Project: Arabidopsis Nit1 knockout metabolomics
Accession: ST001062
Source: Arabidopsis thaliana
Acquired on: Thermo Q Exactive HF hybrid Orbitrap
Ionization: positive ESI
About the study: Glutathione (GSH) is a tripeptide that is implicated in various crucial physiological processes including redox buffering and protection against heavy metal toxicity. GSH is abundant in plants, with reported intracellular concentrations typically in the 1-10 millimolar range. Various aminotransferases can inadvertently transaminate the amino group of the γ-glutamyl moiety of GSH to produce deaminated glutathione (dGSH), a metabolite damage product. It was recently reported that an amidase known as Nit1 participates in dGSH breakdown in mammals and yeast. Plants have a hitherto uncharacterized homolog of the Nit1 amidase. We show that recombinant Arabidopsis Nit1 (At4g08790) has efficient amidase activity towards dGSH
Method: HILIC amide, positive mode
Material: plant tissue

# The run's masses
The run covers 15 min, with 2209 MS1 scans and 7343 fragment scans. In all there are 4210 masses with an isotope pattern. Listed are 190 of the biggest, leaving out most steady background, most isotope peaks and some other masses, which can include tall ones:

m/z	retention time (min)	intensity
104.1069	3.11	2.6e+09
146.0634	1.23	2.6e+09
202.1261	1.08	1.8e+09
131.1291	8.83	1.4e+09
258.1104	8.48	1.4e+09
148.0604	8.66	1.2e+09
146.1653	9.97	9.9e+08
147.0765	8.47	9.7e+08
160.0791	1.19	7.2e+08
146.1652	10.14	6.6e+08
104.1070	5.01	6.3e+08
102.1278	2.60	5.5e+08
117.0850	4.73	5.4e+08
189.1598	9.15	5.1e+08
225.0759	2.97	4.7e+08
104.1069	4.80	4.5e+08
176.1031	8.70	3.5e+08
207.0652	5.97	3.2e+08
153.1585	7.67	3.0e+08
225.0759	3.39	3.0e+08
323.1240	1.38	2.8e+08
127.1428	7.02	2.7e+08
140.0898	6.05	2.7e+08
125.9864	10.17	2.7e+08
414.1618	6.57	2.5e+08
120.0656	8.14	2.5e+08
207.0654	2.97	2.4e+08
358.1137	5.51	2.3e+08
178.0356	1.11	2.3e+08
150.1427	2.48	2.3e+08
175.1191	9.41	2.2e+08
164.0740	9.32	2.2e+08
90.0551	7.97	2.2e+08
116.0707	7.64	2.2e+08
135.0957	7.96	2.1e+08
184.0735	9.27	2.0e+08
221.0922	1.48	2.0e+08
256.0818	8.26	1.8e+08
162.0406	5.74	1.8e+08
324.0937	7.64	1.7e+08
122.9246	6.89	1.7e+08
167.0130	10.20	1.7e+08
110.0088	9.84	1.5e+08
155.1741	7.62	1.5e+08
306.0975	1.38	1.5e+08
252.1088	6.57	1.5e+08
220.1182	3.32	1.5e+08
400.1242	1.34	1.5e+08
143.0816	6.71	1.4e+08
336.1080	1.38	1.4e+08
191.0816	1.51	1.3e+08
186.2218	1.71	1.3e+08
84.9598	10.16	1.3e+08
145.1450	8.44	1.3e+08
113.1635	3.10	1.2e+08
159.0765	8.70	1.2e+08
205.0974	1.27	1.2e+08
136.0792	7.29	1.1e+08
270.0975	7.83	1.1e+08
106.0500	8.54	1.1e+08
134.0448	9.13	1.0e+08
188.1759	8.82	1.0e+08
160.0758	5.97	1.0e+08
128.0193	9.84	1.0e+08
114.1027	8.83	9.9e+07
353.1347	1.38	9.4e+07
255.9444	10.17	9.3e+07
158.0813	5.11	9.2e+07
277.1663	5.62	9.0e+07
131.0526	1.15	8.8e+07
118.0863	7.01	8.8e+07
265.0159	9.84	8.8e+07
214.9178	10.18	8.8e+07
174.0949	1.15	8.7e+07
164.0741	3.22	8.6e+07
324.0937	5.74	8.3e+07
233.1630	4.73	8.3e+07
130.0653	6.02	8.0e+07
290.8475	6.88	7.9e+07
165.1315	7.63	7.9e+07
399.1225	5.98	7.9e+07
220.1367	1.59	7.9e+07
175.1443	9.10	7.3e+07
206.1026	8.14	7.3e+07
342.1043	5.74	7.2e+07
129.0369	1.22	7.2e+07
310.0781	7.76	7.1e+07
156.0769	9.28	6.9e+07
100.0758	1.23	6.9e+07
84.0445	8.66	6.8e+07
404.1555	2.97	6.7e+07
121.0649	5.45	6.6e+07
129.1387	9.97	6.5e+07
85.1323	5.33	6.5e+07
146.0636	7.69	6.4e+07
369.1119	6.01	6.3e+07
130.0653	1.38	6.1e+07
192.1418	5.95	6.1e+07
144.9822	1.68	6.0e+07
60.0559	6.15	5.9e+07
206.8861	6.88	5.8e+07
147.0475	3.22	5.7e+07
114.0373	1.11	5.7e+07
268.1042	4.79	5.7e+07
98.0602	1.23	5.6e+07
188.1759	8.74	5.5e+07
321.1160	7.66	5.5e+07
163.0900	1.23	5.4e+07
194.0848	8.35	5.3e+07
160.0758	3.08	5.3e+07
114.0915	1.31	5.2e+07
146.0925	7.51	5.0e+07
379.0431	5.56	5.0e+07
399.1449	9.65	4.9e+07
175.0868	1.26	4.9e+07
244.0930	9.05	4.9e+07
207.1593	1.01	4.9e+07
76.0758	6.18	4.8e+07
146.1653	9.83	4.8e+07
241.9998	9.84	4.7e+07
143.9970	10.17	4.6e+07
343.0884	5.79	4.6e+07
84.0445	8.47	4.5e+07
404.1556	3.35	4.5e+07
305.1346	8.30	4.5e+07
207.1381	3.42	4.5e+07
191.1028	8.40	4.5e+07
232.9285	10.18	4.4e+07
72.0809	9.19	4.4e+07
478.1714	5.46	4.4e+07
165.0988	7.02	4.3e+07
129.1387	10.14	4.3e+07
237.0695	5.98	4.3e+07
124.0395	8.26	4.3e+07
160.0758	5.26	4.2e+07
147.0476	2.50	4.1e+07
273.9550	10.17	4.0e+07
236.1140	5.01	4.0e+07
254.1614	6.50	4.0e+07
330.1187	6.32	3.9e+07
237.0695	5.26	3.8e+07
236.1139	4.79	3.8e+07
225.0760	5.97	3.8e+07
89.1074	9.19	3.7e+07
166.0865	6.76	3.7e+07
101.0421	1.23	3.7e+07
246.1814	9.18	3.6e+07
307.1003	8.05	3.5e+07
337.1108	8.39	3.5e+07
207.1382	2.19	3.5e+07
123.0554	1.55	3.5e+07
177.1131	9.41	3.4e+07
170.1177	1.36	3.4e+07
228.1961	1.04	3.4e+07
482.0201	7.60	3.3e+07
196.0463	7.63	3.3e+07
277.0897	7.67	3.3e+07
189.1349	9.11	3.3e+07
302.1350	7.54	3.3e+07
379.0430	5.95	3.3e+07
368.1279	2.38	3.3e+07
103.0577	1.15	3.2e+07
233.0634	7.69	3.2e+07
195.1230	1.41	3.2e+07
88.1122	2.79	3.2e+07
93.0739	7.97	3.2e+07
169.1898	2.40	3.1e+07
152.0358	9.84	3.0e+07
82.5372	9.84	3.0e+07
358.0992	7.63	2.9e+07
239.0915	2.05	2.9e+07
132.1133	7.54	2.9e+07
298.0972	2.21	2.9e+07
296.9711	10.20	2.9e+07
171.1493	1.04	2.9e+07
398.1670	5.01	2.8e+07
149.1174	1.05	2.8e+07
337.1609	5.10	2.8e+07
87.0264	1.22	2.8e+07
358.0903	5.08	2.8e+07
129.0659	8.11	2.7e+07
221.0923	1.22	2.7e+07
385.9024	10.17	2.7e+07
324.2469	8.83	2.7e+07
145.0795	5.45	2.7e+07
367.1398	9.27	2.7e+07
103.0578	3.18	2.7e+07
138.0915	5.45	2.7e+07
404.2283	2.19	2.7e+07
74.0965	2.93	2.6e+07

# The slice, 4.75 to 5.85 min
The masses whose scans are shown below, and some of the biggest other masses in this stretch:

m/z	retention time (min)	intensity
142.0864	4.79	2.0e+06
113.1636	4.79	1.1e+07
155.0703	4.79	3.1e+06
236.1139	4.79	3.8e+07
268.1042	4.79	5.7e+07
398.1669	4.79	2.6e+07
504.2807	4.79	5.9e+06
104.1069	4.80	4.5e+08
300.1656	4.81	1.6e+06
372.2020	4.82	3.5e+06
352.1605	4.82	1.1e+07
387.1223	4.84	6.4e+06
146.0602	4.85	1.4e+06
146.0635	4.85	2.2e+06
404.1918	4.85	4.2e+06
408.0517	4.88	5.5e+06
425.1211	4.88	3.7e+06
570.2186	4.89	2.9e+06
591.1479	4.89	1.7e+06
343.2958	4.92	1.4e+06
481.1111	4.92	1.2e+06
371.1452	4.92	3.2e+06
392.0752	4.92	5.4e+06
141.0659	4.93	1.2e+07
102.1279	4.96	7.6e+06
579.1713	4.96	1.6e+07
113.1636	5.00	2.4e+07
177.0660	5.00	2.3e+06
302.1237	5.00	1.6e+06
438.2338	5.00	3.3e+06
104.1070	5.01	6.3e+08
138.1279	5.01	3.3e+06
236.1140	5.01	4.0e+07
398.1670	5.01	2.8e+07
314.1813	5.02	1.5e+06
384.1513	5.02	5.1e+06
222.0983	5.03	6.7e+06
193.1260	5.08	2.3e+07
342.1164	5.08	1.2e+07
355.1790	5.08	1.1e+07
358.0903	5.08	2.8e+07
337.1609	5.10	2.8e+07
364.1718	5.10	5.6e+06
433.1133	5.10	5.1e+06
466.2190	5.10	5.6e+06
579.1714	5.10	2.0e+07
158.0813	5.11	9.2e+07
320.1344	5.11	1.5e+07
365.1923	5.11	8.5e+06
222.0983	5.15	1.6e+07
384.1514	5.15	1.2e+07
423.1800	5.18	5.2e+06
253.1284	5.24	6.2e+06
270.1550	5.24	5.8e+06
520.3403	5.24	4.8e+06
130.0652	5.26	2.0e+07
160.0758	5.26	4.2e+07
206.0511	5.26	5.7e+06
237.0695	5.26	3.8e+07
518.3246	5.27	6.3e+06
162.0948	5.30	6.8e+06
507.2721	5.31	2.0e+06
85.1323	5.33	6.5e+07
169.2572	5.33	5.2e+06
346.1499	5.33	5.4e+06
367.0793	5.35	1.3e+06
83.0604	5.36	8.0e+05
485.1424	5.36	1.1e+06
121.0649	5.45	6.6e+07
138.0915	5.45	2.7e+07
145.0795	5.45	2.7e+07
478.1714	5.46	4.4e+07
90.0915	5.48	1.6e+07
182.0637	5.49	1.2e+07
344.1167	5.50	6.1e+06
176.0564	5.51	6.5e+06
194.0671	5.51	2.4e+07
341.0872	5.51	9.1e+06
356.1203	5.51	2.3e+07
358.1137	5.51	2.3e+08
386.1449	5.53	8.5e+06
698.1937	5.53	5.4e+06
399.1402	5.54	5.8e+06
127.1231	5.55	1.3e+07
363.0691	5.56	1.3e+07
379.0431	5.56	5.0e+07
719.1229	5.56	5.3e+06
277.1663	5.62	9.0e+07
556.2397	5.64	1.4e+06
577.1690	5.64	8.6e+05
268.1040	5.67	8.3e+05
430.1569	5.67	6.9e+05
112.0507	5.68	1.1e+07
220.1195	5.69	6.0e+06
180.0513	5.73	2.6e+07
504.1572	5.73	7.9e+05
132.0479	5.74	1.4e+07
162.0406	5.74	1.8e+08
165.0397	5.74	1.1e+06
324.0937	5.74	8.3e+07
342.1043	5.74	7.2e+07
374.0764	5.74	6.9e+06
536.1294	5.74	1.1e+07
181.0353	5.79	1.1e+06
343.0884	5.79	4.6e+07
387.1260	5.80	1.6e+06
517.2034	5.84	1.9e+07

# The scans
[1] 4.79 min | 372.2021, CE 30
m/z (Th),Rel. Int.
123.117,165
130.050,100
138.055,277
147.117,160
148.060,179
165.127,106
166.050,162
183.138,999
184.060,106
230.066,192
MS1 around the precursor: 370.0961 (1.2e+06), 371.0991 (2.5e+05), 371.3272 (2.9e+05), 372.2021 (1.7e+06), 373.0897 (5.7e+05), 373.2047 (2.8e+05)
C18H30NO7+; most likely C18H29NO7 as [M+H]+. No structure assigned. (p = 0.76).
Peak formulas, by exact mass:
- 230.066 = C9H12NO6+
- 184.060 = C8H10NO4+
- 183.138 = C11H19O2+
- 166.050 = C8H8NO3+
- 165.127 = C11H17O+
- 148.060 = C5H10NO4+
- 147.117 = C11H15+
- 138.055 = C7H8NO2+
- 130.050 = C5H8NO3+
- 123.117 = C9H15+

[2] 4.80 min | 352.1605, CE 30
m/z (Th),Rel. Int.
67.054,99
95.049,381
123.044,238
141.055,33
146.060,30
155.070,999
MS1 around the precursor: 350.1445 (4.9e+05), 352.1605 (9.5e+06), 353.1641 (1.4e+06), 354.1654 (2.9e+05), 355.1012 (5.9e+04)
C14H26NO9+; most likely C14H22O9 as [M+NH4]+. No structure assigned. (p = 0.99).
Peak formulas, by exact mass:
- 155.070 = C8H11O3+
- 123.044 = C7H7O2+
- 95.049 = C6H7O+
- 67.054 = C5H7+

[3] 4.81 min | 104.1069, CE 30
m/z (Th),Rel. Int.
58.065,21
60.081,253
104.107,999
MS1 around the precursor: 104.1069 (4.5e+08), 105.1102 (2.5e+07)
Choline, C[N+](C)(C)CCO; C5H14NO, [M]+. No standard was run. (p = 0.93). Likely class: Organonitrogen compounds.
Peak formulas, by exact mass:
- 104.107 = C5H14NO+ (precursor)
- 60.081 = C3H10N+ protonated trimethylamine
- 58.065 = C3H8N+ dimethyliminium
Possible structures for C5H14NO [M]+ (probability):
- Choline, C[N+](C)(C)CCO 0.93
- something else 0.07

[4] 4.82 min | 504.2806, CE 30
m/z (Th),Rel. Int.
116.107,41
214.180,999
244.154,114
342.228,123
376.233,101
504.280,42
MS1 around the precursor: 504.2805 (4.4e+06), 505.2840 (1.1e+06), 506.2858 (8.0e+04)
Best ion formula, uncertain: C24H42NO10+. (p = 0.75).
Peak formulas, by exact mass:
- 504.280 = C24H42NO10+ (precursor)
- 376.233 = C18H34NO7+
- 342.228 = C18H32NO5+
- 244.154 = C12H22NO4+
- 214.180 = C12H24NO2+
- 116.107 = C6H14NO+

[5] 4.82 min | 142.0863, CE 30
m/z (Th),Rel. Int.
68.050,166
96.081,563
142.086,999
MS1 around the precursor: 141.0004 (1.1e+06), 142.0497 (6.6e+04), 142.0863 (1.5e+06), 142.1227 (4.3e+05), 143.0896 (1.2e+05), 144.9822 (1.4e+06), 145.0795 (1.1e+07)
Ion formula C7H12NO2+; adduct and structure open. (p = 1.00).
Peak formulas, by exact mass:
- 142.086 = C7H12NO2+ (precursor)
- 96.081 = C6H10N+ loss of CH2O2
- 68.050 = C4H6N+ loss of C3H6O2

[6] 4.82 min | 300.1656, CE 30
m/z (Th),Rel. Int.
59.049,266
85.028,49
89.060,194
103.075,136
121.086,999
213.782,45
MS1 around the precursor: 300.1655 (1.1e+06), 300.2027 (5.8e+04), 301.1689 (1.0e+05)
Ion formula C11H26NO8+; adduct and structure open. (p = 1.00).
Peak formulas, by exact mass:
- 121.086 = C5H13O3+
- 103.075 = C5H11O2+
- 89.060 = C4H9O2+
- 85.028 = C4H5O2+
- 59.049 = C3H7O+

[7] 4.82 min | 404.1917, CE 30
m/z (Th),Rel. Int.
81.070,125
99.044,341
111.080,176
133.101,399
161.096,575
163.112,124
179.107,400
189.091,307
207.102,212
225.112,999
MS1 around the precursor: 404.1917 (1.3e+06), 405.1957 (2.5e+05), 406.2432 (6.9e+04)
C18H30NO9+; most likely C18H26O9 as [M+NH4]+. No structure assigned. (p = 1.00).
Peak formulas, by exact mass:
- 225.112 = C12H17O4+
- 207.102 = C12H15O3+
- 189.091 = C12H13O2+
- 179.107 = C11H15O2+
- 163.112 = C11H15O+
- 161.096 = C11H13O+
- 133.101 = C10H13+
- 111.080 = C7H11O+
- 99.044 = C5H7O2+
- 81.070 = C6H9+

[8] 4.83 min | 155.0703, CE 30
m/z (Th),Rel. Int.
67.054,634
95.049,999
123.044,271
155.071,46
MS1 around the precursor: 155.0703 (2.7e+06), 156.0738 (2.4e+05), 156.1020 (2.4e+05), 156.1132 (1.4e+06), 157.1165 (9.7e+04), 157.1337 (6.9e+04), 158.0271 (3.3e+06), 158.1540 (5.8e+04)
Ion formula C8H11O3+; adduct and structure open. (p = 1.00).
Peak formulas, by exact mass:
- 155.071 = C8H11O3+ (precursor)
- 123.044 = C7H7O2+ loss of CH4O
- 95.049 = C6H7O+ loss of C2H4O2
- 67.054 = C5H7+ loss of C3H4O3

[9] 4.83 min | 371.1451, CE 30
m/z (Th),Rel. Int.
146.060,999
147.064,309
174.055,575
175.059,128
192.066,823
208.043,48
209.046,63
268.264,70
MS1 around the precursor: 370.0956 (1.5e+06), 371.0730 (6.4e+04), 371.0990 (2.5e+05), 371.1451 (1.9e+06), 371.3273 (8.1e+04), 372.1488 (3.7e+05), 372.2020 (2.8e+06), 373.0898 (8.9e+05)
C16H23N2O8+; most likely C16H19NO8 as [M+NH4]+. No structure assigned. (p = 0.97).
Peak formulas, by exact mass:
- 192.066 = C10H10NO3+
- 174.055 = C10H8NO2+
- 146.060 = C9H8NO+
Possible structures for C16H19NO8 [M+NH4]+ (probability):
- 2-oxindole-3-acetyl-glucose, O=C(CC1C(=O)Nc2ccccc21)OC1OC(CO)C(O)C(O)C1O 0.35
- O=C(O)Cc1cn(OC2OC(CO)C(O)C(O)C2O)c2ccccc12 0.03
- O=C(O)CC1C(=O)N(C2OC(CO)C(O)C(O)C2O)c2ccccc21 0.03
- something else 0.59

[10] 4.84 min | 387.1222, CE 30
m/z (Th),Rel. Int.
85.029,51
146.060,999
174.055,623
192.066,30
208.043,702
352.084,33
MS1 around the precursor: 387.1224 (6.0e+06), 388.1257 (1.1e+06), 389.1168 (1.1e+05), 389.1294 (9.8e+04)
C16H23N2O7S+; most likely C16H19NO7S as [M+NH4]+. No structure assigned. (p = 0.99).
Peak formulas, by exact mass:
- 208.043 = C10H10NO2S+
- 174.055 = C10H8NO2+
- 146.060 = C9H8NO+
- 85.029 = C4H5O2+

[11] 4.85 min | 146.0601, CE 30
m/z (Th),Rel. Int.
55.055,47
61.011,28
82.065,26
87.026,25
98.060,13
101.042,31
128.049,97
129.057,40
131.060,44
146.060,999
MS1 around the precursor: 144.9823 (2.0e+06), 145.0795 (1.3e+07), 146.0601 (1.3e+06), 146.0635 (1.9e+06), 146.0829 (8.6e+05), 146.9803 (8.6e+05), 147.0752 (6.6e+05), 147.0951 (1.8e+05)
Ion formula C9H8NO+; adduct and structure open. May be an in-source fragment. The spectrum may be mixed.

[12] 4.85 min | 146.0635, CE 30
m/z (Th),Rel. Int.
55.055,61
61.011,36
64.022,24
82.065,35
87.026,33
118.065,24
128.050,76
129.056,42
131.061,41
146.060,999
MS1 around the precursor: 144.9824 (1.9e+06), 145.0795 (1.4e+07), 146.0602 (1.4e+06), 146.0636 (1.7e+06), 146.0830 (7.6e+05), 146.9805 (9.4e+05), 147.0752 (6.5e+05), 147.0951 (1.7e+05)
Low-mass fragments fit 82.065 C5H8N+, 55.055 C4H7+. The spectrum may be mixed.

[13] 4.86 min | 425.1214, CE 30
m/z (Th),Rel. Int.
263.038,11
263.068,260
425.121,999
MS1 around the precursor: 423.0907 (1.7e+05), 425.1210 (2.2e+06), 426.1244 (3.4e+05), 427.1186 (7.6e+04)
Appears at about the same time as scan 7, and together they fit one molecule, C18H26O9, as [M+NH4]+ there and [M+K]+ here. So this ion is probably C18H26KO9+.
Peak formulas, by exact mass:
- 425.121 = C18H26KO9+ (precursor)
- 263.068 = C12H16KO4+

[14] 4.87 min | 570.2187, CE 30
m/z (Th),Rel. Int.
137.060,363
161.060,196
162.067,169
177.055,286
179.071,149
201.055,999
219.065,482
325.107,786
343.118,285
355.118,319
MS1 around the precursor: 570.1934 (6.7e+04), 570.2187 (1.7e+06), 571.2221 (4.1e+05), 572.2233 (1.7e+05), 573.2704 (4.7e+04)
C26H36NO13+; most likely C26H32O13 as [M+NH4]+. No structure assigned. (p = 0.99).
Peak formulas, by exact mass:
- 343.118 = C19H19O6+
- 219.065 = C12H11O4+
- 201.055 = C12H9O3+
- 179.071 = C10H11O3+
- 177.055 = C10H9O3+
- 162.067 = C10H10O2+•
- 161.060 = C10H9O2+
- 137.060 = C8H9O2+
Possible structures for C26H32O13 [M+NH4]+ (probability):
- COc1cc(C=CC(=O)O)ccc1OC(CO)C(O)c1ccc(OC2OC(CO)C(O)C(O)C2O)c(OC)c1 0.08
- COc1cc(C(OC2OC(CO)C(O)C(O)C2O)C(CO)Oc2ccc(C=CC(=O)O)cc2OC)ccc1O (in silico) 0.05
- something else 0.87

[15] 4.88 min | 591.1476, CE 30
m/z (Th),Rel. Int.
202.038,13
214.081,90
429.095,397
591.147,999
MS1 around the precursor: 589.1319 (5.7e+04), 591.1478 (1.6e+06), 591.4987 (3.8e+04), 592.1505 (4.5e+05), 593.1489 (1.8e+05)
Elutes with scan 14, and the two masses fit one molecule, C26H32O13, as [M+NH4]+ there and [M+K]+ here. From this scan alone: Best ion formula, uncertain: C29H28NaO12+. This scan alone may not settle the call. (p = 0.80).
Peak formulas, by exact mass:
- 591.147 = C29H28NaO12+ (precursor)
- 429.095 = C23H18NaO7+

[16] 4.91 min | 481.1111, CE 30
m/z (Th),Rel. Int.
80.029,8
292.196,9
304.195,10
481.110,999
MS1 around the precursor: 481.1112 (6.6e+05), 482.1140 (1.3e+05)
Ion formula C20H26KO11+; adduct and structure open. This ion alone may not settle the call.

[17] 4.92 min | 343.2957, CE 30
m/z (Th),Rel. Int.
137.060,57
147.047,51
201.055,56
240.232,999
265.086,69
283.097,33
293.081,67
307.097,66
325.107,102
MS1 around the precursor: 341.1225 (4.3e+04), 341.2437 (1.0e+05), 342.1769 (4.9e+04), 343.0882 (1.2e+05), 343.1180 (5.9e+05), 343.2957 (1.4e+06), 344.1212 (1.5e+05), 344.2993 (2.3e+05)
Best ion formula, uncertain: C19H39N2O3+. (p = 0.89).
Peak formulas, by exact mass:
- 240.232 = C15H30NO+
- 137.060 = C8H9O2+

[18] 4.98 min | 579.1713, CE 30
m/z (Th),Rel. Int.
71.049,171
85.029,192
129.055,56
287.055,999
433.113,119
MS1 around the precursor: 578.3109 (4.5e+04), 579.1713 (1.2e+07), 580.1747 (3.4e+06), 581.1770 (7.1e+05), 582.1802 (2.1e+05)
Putatively Kaempferitrin (C27H30O14, [M+H]+): OC1C(C)OC(Oc2c(-c3ccc(O)cc3)oc3cc(OC4OC(C)C(O)C(O)C4O)cc(O)c3c2=O)C(O)C1O Regioisomers cannot be ruled out by MS2.
Peak formulas, by exact mass:
- 433.113 = C21H21O10+
- 287.055 = C15H11O6+
- 129.055 = C6H9O3+
- 85.029 = C4H5O2+
- 71.049 = C4H7O+

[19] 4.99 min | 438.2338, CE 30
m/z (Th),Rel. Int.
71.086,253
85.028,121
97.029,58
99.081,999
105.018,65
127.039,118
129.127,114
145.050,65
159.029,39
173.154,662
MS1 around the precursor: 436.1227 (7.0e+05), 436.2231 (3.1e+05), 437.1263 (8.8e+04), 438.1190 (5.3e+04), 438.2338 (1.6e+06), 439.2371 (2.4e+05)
C19H36NO10+; most likely C19H32O10 as [M+NH4]+. No structure assigned. (p = 0.98).
Peak formulas, by exact mass:
- 173.154 = C10H21O2+
- 145.050 = C6H9O4+
- 129.127 = C8H17O+
- 127.039 = C6H7O3+
- 105.018 = C3H5O4+
- 99.081 = C6H11O+
- 97.029 = C5H5O2+
- 85.028 = C4H5O2+
- 71.086 = C5H11+

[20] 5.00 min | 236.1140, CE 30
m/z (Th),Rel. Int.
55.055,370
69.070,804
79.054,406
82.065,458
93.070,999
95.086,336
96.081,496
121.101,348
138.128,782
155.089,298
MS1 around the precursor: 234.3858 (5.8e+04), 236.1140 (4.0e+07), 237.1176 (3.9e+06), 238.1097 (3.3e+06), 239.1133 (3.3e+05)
Best ion formula, uncertain: C10H22NOS2+. (p = 0.58).
Peak formulas, by exact mass:
- 155.089 = C9H15S+
- 138.128 = C9H16N+
- 121.101 = C9H13+
- 96.081 = C6H10N+
- 95.086 = C7H11+
- 93.070 = C7H9+
- 82.065 = C5H8N+
- 79.054 = C6H7+
- 69.070 = C5H9+
- 55.055 = C4H7+

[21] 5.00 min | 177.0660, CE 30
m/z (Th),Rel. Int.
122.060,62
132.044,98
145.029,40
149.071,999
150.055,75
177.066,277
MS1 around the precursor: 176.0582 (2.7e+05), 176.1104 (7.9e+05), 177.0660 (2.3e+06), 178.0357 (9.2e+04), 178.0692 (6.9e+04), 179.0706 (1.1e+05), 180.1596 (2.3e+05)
C9H9N2O2+; most likely C9H8N2O2 as [M+H]+. No structure assigned. (p = 0.93). Likely class: Indoles and derivatives.
Peak formulas, by exact mass:
- 177.066 = C9H9N2O2+ (precursor)
- 150.055 = C8H8NO2+ loss of HCN
- 149.071 = C8H9N2O+ loss of CO
- 132.044 = C8H6NO+ loss of CH3NO
- 122.060 = C7H8NO+ loss of C2HNO
Possible structures for C9H8N2O2 [M+H]+ (probability):
- N-(5-hydroxy-1H-indol-3-yl)formamide, O=CNc1c[nH]c2ccc(O)cc12 0.48
- N-(4-hydroxy-1H-indol-3-yl)formamide, O=CNc1c[nH]c2cccc(O)c12 0.04
- something else 0.48

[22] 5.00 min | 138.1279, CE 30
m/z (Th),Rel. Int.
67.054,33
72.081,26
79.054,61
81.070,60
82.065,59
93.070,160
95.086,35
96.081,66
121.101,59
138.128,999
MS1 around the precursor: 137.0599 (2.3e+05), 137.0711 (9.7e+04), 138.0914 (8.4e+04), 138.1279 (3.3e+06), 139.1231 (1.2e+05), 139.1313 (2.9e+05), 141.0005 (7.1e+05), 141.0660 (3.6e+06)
Elutes with scan 20, whose fragments include this mass, so it may be a piece formed before the scan. Without that clue: Ion formula C9H16N+; adduct and structure open. (p = 0.98).
Peak formulas, by exact mass:
- 138.128 = C9H16N+ (precursor)
- 121.101 = C9H13+ loss of NH3
- 96.081 = C6H10N+ loss of C3H6
- 95.086 = C7H11+ loss of C2H5N
- 93.070 = C7H9+ loss of C2H7N
- 82.065 = C5H8N+ loss of C4H8
- 81.070 = C6H9+ loss of C3H7N
- 79.054 = C6H7+ loss of C3H9N
- 72.081 = C4H10N+ loss of C5H6
- 67.054 = C5H7+ loss of C4H9N

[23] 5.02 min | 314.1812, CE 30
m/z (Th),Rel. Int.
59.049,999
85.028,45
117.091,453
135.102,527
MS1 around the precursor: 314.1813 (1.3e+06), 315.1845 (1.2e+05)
Ion formula C12H28NO8+; adduct and structure open. (p = 1.00).
Peak formulas, by exact mass:
- 135.102 = C6H15O3+
- 117.091 = C6H13O2+
- 85.028 = C4H5O2+
- 59.049 = C3H7O+

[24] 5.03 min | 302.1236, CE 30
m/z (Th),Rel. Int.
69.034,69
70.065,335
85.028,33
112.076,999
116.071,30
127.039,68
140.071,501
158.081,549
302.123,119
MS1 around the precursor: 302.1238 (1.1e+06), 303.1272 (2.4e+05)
Ion formula C13H20NO7+; adduct and structure open. (p = 1.00).
Peak formulas, by exact mass:
- 302.123 = C13H20NO7+ (precursor)
- 158.081 = C7H12NO3+
- 140.071 = C7H10NO2+
- 127.039 = C6H7O3+
- 112.076 = C6H10NO+
- 70.065 = C4H8N+
- 69.034 = C4H5O+

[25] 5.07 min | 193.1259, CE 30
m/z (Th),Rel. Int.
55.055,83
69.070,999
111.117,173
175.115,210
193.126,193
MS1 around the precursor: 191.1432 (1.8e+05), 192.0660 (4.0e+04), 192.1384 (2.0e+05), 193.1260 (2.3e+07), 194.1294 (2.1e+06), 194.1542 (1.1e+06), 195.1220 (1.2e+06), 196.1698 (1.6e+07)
Ion formula C9H21O2S+; adduct and structure open. (p = 0.97).
Peak formulas, by exact mass:
- 193.126 = C9H21O2S+ (precursor)
- 175.115 = C9H19OS+ loss of H2O
- 111.117 = C8H15+
- 69.070 = C5H9+
- 55.055 = C4H7+

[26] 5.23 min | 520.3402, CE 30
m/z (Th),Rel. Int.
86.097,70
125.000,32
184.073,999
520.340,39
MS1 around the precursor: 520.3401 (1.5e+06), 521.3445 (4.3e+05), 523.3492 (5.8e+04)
Likely the lipid LPC 18:2 (C26H50NO7P, [M+H]+). (p = 0.81).
Peak formulas, by exact mass:
- 520.340 = C26H51NO7P+ (precursor)
- 184.073 = C5H15NO4P+
- 86.097 = C5H12N+

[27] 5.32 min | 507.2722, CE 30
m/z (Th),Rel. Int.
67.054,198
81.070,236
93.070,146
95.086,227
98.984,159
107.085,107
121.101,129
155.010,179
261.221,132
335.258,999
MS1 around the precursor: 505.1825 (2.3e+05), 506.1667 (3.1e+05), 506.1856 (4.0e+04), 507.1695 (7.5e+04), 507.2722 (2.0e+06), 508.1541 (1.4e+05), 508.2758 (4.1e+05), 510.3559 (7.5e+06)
Likely the lipid LPG 18:3 (C24H43O9P, [M+H]+). (p = 0.90).
Peak formulas, by exact mass:
- 335.258 = C21H35O3+
- 261.221 = C18H29O+
- 155.010 = C3H8O5P+
- 121.101 = C9H13+
- 107.085 = C8H11+
- 98.984 = H4O4P+
- 95.086 = C7H11+
- 93.070 = C7H9+
- 81.070 = C6H9+
- 67.054 = C5H7+

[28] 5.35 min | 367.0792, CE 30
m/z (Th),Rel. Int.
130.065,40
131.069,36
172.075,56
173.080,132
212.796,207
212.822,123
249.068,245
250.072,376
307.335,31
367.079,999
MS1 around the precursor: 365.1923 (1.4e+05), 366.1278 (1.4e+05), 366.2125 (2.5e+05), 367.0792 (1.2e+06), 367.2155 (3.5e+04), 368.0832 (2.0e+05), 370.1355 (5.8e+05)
Ion formula C15H20KO8+; adduct and structure open. This ion alone may not settle the call.

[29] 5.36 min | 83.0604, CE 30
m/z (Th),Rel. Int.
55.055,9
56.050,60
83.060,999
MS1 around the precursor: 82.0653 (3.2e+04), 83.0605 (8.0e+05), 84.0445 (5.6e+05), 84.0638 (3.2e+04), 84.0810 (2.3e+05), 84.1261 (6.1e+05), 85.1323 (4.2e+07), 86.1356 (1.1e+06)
Ion formula C4H7N2+; adduct and structure open. May be an in-source fragment. (p = 0.97).
Peak formulas, by exact mass:
- 83.060 = C4H7N2+ (precursor)
- 56.050 = C3H6N+ loss of HCN

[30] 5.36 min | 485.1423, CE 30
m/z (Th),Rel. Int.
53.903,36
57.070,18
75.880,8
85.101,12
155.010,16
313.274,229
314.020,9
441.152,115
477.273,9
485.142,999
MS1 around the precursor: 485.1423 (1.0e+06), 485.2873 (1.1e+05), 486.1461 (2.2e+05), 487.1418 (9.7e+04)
Ion formula C23H26NaO10+; adduct and structure open. This scan alone may not settle the call.

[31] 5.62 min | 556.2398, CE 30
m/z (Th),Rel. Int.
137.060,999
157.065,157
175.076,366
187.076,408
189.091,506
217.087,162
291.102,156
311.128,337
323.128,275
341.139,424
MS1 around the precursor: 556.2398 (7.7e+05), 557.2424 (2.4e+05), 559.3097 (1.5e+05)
C26H34O12, [M+NH4]+, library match (level 2). SMILES c1(C2OCC(C(O)c3ccc(O)c(OC)c3)C2CO)ccc(OC2OC(CO)C(O)C(O)C2O)c(OC)c1 A positional isomer or stereoisomer could give the same spectrum.
Peak formulas, by exact mass:
- 291.102 = C19H15O3+
- 217.087 = C13H13O3+
- 189.091 = C12H13O2+
- 187.076 = C12H11O2+
- 175.076 = C11H11O2+
- 157.065 = C11H9O+
- 137.060 = C8H9O2+

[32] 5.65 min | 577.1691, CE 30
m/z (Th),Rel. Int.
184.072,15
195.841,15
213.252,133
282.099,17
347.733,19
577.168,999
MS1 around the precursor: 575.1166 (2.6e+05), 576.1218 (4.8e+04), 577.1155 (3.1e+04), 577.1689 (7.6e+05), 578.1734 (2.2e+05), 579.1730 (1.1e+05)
Comes out with scan 31, and together they fit one molecule, C26H34O12, as [M+NH4]+ there and [M+K]+ here. So this ion is probably C26H34KO12+.

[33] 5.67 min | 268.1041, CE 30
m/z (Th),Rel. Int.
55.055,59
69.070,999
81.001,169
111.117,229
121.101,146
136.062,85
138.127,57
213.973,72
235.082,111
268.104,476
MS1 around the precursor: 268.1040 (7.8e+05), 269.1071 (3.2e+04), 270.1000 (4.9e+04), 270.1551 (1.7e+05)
Formula candidates: C10H14N5O4+, score 0.80; C10H22NO3S2+, score 0.11. Top candidate: [M+H]+ of C10H13N5O4. Under C10H14N5O4+: assigned ions: 136.062 C5H6N5+, 69.070 C5H9+, 55.055 C4H7+.

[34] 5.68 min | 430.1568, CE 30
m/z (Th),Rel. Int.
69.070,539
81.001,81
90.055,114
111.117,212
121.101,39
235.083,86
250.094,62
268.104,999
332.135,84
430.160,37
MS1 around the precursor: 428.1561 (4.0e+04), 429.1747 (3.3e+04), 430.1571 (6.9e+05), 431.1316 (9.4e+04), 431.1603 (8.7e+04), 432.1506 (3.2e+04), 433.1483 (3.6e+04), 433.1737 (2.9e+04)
Mass differences fit C6H10O5 to 268.104. Low-mass fragments fit 111.117 C8H15+, 90.055 C3H8NO2+, 69.070 C5H9+.

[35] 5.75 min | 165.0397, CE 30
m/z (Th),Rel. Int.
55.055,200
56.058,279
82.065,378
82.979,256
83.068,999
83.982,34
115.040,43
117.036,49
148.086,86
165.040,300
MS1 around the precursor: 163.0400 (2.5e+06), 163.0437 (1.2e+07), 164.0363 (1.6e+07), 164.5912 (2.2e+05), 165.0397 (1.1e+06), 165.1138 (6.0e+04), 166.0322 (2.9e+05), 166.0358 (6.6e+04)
Not annotated.

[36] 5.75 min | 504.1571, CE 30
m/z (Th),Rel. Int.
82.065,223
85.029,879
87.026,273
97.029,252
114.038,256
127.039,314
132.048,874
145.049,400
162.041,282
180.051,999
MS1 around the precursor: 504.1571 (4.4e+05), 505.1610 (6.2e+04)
Formula candidates: C18H34NO11S2+, score 0.11. Mass differences fit C12H20O10 to 180.051. Low-mass fragments fit 162.041 C6H4N5O+, 145.049 C6H9O4+, 127.039 C6H7O3+, 97.029 C5H5O2+, 85.029 C4H5O2+, 82.065 C5H8N+.

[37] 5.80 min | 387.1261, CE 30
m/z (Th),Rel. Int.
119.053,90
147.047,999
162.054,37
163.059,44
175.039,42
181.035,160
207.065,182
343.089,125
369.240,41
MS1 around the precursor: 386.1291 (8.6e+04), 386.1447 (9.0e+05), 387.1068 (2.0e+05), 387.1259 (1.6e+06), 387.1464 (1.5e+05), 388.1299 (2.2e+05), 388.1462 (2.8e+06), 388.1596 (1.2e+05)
Formula candidates: C13H27N2O7S2+, score 0.09.

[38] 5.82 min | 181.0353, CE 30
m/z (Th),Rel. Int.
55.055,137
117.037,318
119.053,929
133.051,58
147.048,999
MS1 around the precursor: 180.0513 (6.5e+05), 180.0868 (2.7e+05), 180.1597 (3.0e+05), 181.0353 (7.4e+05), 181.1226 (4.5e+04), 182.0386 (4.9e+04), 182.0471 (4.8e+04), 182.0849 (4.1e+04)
C6H13O2S2+; most likely C6H12O2S2 as [M+H]+. No structure assigned. (p = 0.85).
Peak formulas, by exact mass:
- 147.048 = C6H11O2S+ loss of H2S
- 119.053 = C5H11OS+ loss of CH2OS
- 117.037 = C5H9OS+ loss of CH4OS
- 55.055 = C4H7+

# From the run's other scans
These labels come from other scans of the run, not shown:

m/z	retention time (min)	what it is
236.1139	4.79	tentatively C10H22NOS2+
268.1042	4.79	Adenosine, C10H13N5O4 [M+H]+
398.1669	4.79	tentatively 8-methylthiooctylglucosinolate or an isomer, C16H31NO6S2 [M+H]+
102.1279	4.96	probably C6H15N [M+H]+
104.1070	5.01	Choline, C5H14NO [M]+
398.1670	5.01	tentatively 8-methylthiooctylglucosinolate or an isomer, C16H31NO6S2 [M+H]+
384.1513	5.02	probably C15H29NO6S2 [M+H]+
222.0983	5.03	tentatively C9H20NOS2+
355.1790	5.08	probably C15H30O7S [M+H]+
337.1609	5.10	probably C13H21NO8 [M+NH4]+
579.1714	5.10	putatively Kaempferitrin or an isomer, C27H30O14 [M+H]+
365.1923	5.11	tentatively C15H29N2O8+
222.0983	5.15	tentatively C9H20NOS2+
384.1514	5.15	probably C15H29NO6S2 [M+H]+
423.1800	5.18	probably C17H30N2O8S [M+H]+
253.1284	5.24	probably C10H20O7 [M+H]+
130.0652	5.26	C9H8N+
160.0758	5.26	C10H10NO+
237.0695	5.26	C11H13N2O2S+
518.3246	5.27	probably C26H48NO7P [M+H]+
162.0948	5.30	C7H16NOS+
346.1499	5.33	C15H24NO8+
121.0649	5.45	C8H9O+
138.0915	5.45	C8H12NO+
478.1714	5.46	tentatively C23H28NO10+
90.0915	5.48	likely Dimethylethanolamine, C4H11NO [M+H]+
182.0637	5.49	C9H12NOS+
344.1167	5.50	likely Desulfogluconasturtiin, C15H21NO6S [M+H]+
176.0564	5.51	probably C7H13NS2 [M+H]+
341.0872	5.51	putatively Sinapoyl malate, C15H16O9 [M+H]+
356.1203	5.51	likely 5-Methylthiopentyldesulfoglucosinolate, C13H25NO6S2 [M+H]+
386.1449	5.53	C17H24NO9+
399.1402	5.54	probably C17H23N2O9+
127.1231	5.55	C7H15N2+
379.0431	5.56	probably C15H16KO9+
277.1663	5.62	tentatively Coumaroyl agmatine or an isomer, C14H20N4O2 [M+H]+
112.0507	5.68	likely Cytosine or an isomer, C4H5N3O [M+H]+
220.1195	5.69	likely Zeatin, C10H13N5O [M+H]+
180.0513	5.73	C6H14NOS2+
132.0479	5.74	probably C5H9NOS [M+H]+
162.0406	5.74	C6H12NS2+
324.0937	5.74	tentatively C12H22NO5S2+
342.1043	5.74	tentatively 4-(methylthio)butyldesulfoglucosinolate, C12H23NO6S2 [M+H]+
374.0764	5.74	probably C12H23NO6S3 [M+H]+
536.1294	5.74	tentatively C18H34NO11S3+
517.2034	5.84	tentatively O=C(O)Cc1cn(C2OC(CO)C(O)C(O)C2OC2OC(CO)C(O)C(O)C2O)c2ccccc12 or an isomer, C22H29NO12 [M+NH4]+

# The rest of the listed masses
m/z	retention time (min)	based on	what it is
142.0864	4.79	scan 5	C7H12NO2+
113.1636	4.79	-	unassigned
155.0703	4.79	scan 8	C8H11O3+
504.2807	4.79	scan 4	tentatively C24H42NO10+
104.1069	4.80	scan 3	Choline, C5H14NO [M]+
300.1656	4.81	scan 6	C11H26NO8+
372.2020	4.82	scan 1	probably C18H29NO7 [M+H]+
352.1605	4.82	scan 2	probably C14H22O9 [M+NH4]+
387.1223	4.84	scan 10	probably C16H19NO7S [M+NH4]+
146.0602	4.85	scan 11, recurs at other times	probably C9H8NO+ (the spectrum may be mixed) (perhaps background, or a peak's tail)
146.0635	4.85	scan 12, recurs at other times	unassigned (perhaps background, or a peak's tail)
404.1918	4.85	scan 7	probably C18H26O9 [M+NH4]+
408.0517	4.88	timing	probably [M+K]+ of the molecule that gives 387.1223 (C16H19NO7S)
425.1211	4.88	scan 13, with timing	probably [M+K]+ of the molecule that gives 404.1918 (C18H26O9)
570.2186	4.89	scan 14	probably C26H32O13 [M+NH4]+
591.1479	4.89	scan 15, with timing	tentatively C29H28NaO12+, though it may just be [M+K]+ of the molecule that gives 570.2186 (C26H32O13)
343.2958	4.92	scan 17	tentatively C19H39N2O3+
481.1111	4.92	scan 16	probably C20H26KO11+
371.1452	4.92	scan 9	probably C16H19NO8 [M+NH4]+
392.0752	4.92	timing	probably [M+K]+ of the molecule that gives 371.1452 (C16H19NO8)
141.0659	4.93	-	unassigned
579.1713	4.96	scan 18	putatively Kaempferitrin or an isomer, C27H30O14 [M+H]+
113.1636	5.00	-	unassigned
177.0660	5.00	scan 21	probably C9H8N2O2 [M+H]+
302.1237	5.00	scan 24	C13H20NO7+
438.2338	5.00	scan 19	probably C19H32O10 [M+NH4]+
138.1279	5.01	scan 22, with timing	C9H16N+, probably an in-source fragment of the molecule that gives 236.1140 (tentatively C10H22NOS2+)
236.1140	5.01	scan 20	tentatively C10H22NOS2+
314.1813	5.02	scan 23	C12H28NO8+
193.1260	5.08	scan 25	C9H21O2S+
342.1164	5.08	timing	probably [M+Na]+ of the molecule that gives 337.1609 (C13H21NO8)
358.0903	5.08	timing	probably [M+K]+ of the molecule that gives 337.1609 (C13H21NO8)
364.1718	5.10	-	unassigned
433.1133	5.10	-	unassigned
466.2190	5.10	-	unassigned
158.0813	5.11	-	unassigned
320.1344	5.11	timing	probably [M+H]+ of the molecule that gives 337.1609 (C13H21NO8)
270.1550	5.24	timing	probably [M+NH4]+ of the molecule that gives 253.1284 (C10H20O7)
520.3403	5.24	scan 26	likely LPC 18:2, C26H50NO7P [M+H]+
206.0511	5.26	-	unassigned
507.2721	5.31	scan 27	likely LPG 18:3, C24H43O9P [M+H]+
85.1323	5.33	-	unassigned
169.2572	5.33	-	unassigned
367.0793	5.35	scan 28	probably C15H20KO8+
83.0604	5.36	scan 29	probably C4H7N2+
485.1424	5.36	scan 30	probably C23H26NaO10+
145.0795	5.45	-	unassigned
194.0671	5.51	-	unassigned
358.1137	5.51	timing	probably [M+NH4]+ of the molecule that gives 341.0872 (putatively Sinapoyl malate)
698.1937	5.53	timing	probably [2M+NH4]+ of the molecule that gives 341.0872 (putatively Sinapoyl malate)
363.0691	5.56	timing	probably [M+Na]+ of the molecule that gives 379.0431 (C15H16O9)
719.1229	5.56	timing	probably [2M+K]+ of the molecule that gives 379.0431 (C15H16O9)
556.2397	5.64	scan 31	putatively COc1cc(C(O)C2COC(c3ccc(OC4OC(CO)C(O)C(O)C4O)c(OC)c3)C2CO)ccc1O or an isomer, C26H34O12 [M+NH4]+
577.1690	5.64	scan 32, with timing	probably [M+K]+ of the molecule that gives 556.2397 (C26H34O12)
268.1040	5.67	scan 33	unassigned
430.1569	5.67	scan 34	unassigned
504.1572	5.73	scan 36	unassigned
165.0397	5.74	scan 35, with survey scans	probably an isotope peak of 162.0406
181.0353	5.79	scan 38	probably C6H12O2S2 [M+H]+
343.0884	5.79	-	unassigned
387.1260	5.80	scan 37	unassigned

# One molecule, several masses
- At 4.84 min, 2 masses probably come from one molecule, C16H19NO7S: 387.1223 [M+NH4]+ and 408.0517 [M+K]+.
- At 4.85 min, 2 masses probably come from one molecule, C18H26O9: 404.1918 [M+NH4]+ and 425.1211 [M+K]+.
- At 4.92 min, 2 masses probably come from one molecule, C16H19NO8: 371.1452 [M+NH4]+ and 392.0752 [M+K]+.
- At 5.10 min, 4 masses probably come from one molecule, C13H21NO8: 337.1609 [M+NH4]+, 320.1344 [M+H]+, 342.1164 [M+Na]+ and 358.0903 [M+K]+.
- At 5.24 min, 2 masses probably come from one molecule, C10H20O7: 253.1284 [M+H]+ and 270.1550 [M+NH4]+.
- At 5.51 min, 3 masses probably come from one molecule, putatively Sinapoyl malate (C15H16O9): 341.0872 [M+H]+, 358.1137 [M+NH4]+ and 698.1937 [2M+NH4]+.
- At 5.56 min, 3 masses probably come from one molecule, C15H16O9: 379.0431 [M+K]+, 363.0691 [M+Na]+ and 719.1229 [2M+K]+.
- At 5.64 min, 2 masses probably come from one molecule, putatively COc1cc(C(O)C2COC(c3ccc(OC4OC(CO)C(O)C(O)C4O)c(OC)c3)C2CO)ccc1O or an isomer (C26H34O12): 556.2397 [M+NH4]+ and 577.1690 [M+K]+.